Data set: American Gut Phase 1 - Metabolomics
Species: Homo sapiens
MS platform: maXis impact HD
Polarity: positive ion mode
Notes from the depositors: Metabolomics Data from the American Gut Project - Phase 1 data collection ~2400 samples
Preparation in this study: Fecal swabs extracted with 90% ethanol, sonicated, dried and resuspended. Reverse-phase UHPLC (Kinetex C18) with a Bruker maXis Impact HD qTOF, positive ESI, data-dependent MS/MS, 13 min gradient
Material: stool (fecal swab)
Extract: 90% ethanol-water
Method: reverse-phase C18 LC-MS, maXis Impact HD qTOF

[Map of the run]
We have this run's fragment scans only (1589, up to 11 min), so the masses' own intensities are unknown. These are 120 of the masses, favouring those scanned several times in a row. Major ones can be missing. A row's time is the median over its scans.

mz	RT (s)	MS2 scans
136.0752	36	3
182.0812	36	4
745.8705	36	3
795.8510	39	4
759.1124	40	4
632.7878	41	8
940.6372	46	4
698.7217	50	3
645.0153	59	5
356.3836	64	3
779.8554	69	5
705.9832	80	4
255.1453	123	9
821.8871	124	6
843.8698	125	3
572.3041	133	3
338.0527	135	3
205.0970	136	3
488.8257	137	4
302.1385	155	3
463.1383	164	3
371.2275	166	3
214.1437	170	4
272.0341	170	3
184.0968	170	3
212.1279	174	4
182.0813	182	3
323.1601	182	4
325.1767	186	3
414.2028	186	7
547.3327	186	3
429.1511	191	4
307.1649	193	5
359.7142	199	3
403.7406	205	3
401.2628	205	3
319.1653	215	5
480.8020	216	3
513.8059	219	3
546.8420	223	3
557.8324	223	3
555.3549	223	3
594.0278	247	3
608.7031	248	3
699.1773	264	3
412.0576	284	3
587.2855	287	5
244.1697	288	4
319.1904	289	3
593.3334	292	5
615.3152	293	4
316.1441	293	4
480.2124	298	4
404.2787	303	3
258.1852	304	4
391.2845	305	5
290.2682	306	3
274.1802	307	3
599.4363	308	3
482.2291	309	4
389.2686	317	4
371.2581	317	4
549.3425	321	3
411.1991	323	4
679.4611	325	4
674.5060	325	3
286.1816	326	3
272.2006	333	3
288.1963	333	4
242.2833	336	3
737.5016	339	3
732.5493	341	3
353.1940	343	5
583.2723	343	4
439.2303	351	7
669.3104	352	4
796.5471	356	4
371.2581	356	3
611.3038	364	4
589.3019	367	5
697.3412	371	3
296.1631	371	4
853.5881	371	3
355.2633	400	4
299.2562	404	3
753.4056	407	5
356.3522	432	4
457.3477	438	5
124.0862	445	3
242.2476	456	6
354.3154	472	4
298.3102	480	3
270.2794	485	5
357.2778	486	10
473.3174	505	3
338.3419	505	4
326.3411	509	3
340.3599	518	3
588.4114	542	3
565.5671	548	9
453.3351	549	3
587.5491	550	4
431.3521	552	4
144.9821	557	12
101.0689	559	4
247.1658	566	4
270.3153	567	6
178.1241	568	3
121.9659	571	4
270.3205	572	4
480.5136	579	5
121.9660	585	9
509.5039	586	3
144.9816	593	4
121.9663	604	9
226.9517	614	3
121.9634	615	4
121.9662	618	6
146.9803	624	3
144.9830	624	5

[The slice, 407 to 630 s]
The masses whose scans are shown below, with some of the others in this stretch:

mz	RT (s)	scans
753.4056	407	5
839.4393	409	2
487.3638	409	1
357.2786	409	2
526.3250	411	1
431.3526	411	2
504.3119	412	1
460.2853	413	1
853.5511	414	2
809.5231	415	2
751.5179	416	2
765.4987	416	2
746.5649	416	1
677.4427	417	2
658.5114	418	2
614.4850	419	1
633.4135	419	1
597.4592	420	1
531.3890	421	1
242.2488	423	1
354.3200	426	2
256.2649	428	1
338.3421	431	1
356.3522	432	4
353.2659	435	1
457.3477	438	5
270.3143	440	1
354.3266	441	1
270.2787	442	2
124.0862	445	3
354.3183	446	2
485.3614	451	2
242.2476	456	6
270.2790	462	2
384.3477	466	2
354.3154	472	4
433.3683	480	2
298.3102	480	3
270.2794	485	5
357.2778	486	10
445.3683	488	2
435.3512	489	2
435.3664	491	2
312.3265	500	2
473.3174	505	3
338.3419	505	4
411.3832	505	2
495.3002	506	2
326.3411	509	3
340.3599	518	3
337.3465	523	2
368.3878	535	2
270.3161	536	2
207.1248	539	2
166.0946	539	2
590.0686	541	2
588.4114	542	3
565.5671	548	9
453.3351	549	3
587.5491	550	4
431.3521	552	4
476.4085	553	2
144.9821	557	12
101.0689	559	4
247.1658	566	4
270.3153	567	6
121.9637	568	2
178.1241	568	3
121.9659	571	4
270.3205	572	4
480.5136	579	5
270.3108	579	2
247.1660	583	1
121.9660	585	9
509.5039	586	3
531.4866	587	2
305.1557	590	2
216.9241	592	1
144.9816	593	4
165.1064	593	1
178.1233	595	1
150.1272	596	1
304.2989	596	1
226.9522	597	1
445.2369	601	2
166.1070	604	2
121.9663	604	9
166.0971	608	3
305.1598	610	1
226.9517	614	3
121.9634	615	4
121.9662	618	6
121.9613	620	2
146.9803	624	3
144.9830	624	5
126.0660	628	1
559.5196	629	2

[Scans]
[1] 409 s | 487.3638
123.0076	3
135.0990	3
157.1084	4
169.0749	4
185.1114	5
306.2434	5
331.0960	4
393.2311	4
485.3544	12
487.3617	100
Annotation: Unknown.

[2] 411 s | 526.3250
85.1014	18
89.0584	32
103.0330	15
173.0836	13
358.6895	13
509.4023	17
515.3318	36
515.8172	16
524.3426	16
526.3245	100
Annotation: Fragments with one fitting formula: 85.1014 C6H13+.

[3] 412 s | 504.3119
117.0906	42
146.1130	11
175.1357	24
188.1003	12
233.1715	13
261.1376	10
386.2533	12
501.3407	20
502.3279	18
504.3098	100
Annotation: No annotation.

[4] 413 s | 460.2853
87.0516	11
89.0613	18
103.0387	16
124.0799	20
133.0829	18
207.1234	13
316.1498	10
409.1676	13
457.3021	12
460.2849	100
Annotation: Fragments with one fitting formula: 103.0387 C4H7O3+.

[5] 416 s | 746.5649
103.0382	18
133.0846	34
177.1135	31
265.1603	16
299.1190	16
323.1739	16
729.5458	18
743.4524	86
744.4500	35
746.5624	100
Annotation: Tentative composition C37H80NO13+. A better scan would help confirm this.

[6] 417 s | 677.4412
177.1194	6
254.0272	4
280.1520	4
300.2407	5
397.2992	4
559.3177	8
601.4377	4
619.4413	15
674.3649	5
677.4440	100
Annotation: Tentative composition C33H66NaO12+. Another ion of the same compound would help confirm this.

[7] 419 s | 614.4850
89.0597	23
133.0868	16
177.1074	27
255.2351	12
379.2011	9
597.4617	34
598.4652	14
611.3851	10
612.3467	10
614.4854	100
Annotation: Ion formula C31H68NO10+; adduct and structure open. A better scan would help confirm this.

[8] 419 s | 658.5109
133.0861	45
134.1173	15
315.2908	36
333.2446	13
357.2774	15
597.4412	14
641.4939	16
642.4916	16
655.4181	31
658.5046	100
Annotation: Tentative composition C33H72NO11+.

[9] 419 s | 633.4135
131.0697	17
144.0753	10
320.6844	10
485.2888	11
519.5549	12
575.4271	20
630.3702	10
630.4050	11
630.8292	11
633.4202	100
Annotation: Unassigned.

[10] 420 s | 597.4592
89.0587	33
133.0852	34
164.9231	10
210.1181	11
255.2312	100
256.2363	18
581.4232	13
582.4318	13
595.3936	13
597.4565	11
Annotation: Tentative composition C31H65O10+. A better scan would help confirm this. Confidence 0.80.
Fragment ions: 597.4565: C31H65O10+ precursor | 581.4232: C30H61O10+ | 255.2312: C16H31O2+ | 89.0587: C4H9O2+

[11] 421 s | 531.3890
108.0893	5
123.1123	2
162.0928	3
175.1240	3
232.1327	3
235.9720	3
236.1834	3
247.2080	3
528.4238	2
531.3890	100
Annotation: Tentative composition C27H56NaO8+. Another ion of the same compound would help confirm this.

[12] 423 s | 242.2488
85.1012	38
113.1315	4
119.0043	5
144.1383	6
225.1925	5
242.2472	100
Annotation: Tentative composition C15H32NO+. Confidence 0.62.
Fragment ions: 242.2472: C15H32NO+ precursor | 144.1383: C8H18NO+ | 113.1315: C8H17+ | 85.1012: C6H13+

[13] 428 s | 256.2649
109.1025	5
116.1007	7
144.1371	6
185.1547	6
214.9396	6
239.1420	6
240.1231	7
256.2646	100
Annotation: Ion formula C16H34NO+; adduct and structure open. A better scan would help confirm this.

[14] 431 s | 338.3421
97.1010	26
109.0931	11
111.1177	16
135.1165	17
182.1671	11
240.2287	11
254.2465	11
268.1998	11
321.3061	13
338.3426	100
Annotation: Tentative composition C22H44NO+.

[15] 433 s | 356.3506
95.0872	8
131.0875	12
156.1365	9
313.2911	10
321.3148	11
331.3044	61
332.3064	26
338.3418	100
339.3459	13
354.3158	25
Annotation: Tentative composition C22H46NO2+. Some main peaks are unassigned, so the spectrum may be mixed.

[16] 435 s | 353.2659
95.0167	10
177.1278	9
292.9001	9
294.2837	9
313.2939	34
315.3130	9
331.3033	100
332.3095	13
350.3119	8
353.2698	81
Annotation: No confident match or formula.

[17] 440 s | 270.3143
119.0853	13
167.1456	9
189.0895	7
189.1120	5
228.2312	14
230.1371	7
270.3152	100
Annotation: Tentative composition C18H40N+. A better scan would help confirm this.

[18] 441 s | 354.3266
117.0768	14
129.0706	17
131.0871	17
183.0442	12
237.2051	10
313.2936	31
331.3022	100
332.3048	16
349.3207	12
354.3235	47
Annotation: Fragments with one fitting formula: 129.0706 C10H9+.

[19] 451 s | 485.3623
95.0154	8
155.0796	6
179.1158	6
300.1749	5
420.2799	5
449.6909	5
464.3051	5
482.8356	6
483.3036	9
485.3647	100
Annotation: Tentative composition C31H49O4+. A better scan would help confirm this.

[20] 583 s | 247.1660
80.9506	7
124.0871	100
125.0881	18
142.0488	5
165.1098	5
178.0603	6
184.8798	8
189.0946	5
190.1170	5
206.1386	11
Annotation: Tentative composition C12H19N6+. A better scan would help confirm this. Confidence 0.90.
Fragment ions: 206.1386: C10H16N5+ | 124.0871: C6H10N3+

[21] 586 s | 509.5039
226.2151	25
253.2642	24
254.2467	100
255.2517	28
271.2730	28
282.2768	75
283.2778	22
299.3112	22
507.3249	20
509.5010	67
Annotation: Tentative composition C32H65N2O2+. A better scan would help confirm this.

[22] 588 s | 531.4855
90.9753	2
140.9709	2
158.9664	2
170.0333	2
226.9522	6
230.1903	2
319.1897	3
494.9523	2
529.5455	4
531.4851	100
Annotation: Tentative composition C32H64N2NaO2+. Another ion of the same compound would help confirm this.

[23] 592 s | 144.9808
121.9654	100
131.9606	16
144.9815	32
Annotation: Reads as inorganic or metal-containing ion. Confidence 0.80.

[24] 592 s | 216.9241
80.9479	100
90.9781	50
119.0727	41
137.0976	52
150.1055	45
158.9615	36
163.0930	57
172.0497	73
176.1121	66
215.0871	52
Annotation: Probably not a sample metabolite as such: salt cluster ion, C2O2ClF3Na3+. A better scan would help confirm this. Confidence 0.95.

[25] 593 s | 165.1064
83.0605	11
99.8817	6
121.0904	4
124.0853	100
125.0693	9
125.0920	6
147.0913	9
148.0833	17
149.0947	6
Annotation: Unknown.

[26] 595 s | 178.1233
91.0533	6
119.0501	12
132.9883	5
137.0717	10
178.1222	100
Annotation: Tentative composition C11H16NO+. A better scan would help confirm this.

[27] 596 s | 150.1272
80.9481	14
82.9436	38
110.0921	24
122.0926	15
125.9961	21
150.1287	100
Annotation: Tentative composition C10H16N+.

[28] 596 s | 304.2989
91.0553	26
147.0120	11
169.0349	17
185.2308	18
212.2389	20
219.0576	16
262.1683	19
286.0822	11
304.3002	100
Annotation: Tentative composition C21H38N+.

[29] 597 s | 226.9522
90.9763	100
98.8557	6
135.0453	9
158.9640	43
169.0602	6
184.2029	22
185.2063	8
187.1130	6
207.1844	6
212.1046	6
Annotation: Reads as salt cluster ion. Confidence 0.97.

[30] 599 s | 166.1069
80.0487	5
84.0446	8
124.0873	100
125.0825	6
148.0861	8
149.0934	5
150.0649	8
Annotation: Unknown.

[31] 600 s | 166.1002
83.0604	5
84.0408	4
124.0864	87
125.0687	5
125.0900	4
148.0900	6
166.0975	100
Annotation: Unassigned.

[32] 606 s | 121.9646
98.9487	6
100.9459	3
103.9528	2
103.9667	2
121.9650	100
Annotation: Reads as inorganic or metal-containing ion. Confidence 0.80.

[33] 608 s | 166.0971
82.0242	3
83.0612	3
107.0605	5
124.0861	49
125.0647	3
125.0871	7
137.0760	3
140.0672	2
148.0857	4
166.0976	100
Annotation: Likely formula C8H11N3O ([M+H]+, ion C8H12N3O+). A better scan would help confirm this. Confidence 0.89.
Structure candidates for C8H11N3O [M+H]+, most likely first: N-(2,5-dimethylpyrimidin-4-yl)acetamide, CC(=O)Nc1nc(C)ncc1C (in silico), p=6% | N-(2,6-dimethylpyrimidin-4-yl)acetamide, CC(=O)Nc1cc(C)nc(C)n1 (in silico), p=5% | N-(4,6-dimethylpyrimidin-2-yl)acetamide, CC(=O)Nc1nc(C)cc(C)n1, p=5% | something else, p=84%
Fragment ions: 166.0976: C8H12N3O+ precursor | 148.0857: C8H10N3+ | 124.0861: C6H10N3+ | 107.0605: C6H7N2+

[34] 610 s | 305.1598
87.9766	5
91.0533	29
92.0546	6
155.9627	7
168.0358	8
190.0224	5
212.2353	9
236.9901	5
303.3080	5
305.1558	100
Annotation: Fragments with one fitting formula: 91.0533 C7H7+. Possible markers: 91.0533 (benzyl or tropylium).

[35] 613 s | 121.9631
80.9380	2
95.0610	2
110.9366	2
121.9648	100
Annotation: Reads as inorganic or metal-containing ion. A better scan would help confirm this. Confidence 0.75.

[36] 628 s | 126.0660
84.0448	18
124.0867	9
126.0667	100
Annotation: Ion formula C5H8N3O+; adduct and structure open. Confidence 0.96.
Structure candidates for C5H7N3O [M+H]+, most likely first: 2-amino-4-hydroxy-6-methylpyrimidine, Cc1cc(O)nc(N)n1, p=43% | something else, p=57%
Fragment ions: 126.0667: C5H8N3O+ precursor | 84.0448: C4H6NO+

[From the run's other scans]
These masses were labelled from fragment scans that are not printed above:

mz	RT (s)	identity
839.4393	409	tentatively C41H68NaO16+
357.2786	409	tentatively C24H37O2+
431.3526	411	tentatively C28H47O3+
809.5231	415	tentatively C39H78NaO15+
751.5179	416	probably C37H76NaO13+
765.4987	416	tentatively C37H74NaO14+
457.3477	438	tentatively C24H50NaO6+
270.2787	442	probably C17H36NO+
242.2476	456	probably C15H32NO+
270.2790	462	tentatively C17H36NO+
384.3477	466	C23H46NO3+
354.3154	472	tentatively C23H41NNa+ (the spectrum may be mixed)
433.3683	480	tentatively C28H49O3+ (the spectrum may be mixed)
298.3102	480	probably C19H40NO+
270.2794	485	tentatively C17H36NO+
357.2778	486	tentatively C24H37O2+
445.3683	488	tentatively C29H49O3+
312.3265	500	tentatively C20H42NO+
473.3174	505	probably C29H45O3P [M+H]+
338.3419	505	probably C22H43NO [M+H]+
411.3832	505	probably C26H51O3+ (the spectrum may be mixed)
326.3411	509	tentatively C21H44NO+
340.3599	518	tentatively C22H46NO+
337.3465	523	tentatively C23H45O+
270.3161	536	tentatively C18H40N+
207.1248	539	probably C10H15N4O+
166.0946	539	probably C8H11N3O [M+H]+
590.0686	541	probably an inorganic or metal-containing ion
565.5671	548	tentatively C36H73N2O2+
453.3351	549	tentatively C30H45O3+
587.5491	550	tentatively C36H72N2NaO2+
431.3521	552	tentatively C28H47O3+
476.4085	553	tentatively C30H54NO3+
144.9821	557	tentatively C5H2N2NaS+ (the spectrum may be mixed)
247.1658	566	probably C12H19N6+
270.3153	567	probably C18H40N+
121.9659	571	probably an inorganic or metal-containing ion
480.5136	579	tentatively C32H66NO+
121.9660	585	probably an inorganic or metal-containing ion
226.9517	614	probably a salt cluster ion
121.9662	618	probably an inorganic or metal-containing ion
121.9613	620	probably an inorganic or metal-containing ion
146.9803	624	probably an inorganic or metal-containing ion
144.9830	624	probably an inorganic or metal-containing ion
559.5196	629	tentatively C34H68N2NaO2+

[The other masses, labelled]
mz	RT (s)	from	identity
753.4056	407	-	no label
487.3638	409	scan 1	no label
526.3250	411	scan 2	no label
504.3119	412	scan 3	no label
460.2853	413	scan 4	no label
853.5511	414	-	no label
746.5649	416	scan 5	tentatively C37H80NO13+
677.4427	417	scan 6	tentatively C33H66NaO12+
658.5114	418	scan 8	tentatively C33H72NO11+
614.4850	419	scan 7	probably C31H68NO10+
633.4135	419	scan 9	no label
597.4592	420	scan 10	tentatively C31H65O10+
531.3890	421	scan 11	tentatively C27H56NaO8+
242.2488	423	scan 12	tentatively C15H32NO+
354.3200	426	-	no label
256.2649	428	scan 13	probably C16H34NO+
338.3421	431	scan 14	tentatively C22H44NO+
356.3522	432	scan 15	tentatively C22H46NO2+ (the spectrum may be mixed)
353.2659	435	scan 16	no label
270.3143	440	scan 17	tentatively C18H40N+
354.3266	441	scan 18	no label
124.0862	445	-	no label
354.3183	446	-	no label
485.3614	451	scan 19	tentatively C31H49O4+
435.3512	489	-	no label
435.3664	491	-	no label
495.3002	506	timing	probably [M+Na]+ of the molecule that gives 473.3174 (C29H45O3P)
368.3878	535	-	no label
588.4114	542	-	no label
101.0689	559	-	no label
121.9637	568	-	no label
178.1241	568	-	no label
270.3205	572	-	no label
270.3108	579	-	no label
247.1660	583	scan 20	tentatively C12H19N6+
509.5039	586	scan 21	tentatively C32H65N2O2+
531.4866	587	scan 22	tentatively C32H64N2NaO2+
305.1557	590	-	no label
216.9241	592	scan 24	probably a salt cluster ion
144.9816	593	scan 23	probably an inorganic or metal-containing ion
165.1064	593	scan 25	no label
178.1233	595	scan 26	tentatively C11H16NO+
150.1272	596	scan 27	tentatively C10H16N+
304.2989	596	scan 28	tentatively C21H38N+
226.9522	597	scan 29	probably a salt cluster ion
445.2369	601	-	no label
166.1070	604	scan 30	no label
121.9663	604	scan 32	probably an inorganic or metal-containing ion
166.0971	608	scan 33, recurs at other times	probably C8H11N3O [M+H]+ (perhaps background, or a peak's tail)
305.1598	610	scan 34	no label
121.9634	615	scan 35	probably an inorganic or metal-containing ion
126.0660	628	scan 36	C5H8N3O+

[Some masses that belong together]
- At 505 s, 2 masses probably come from one molecule, C29H45O3P: 473.3174 [M+H]+ and 495.3002 [M+Na]+.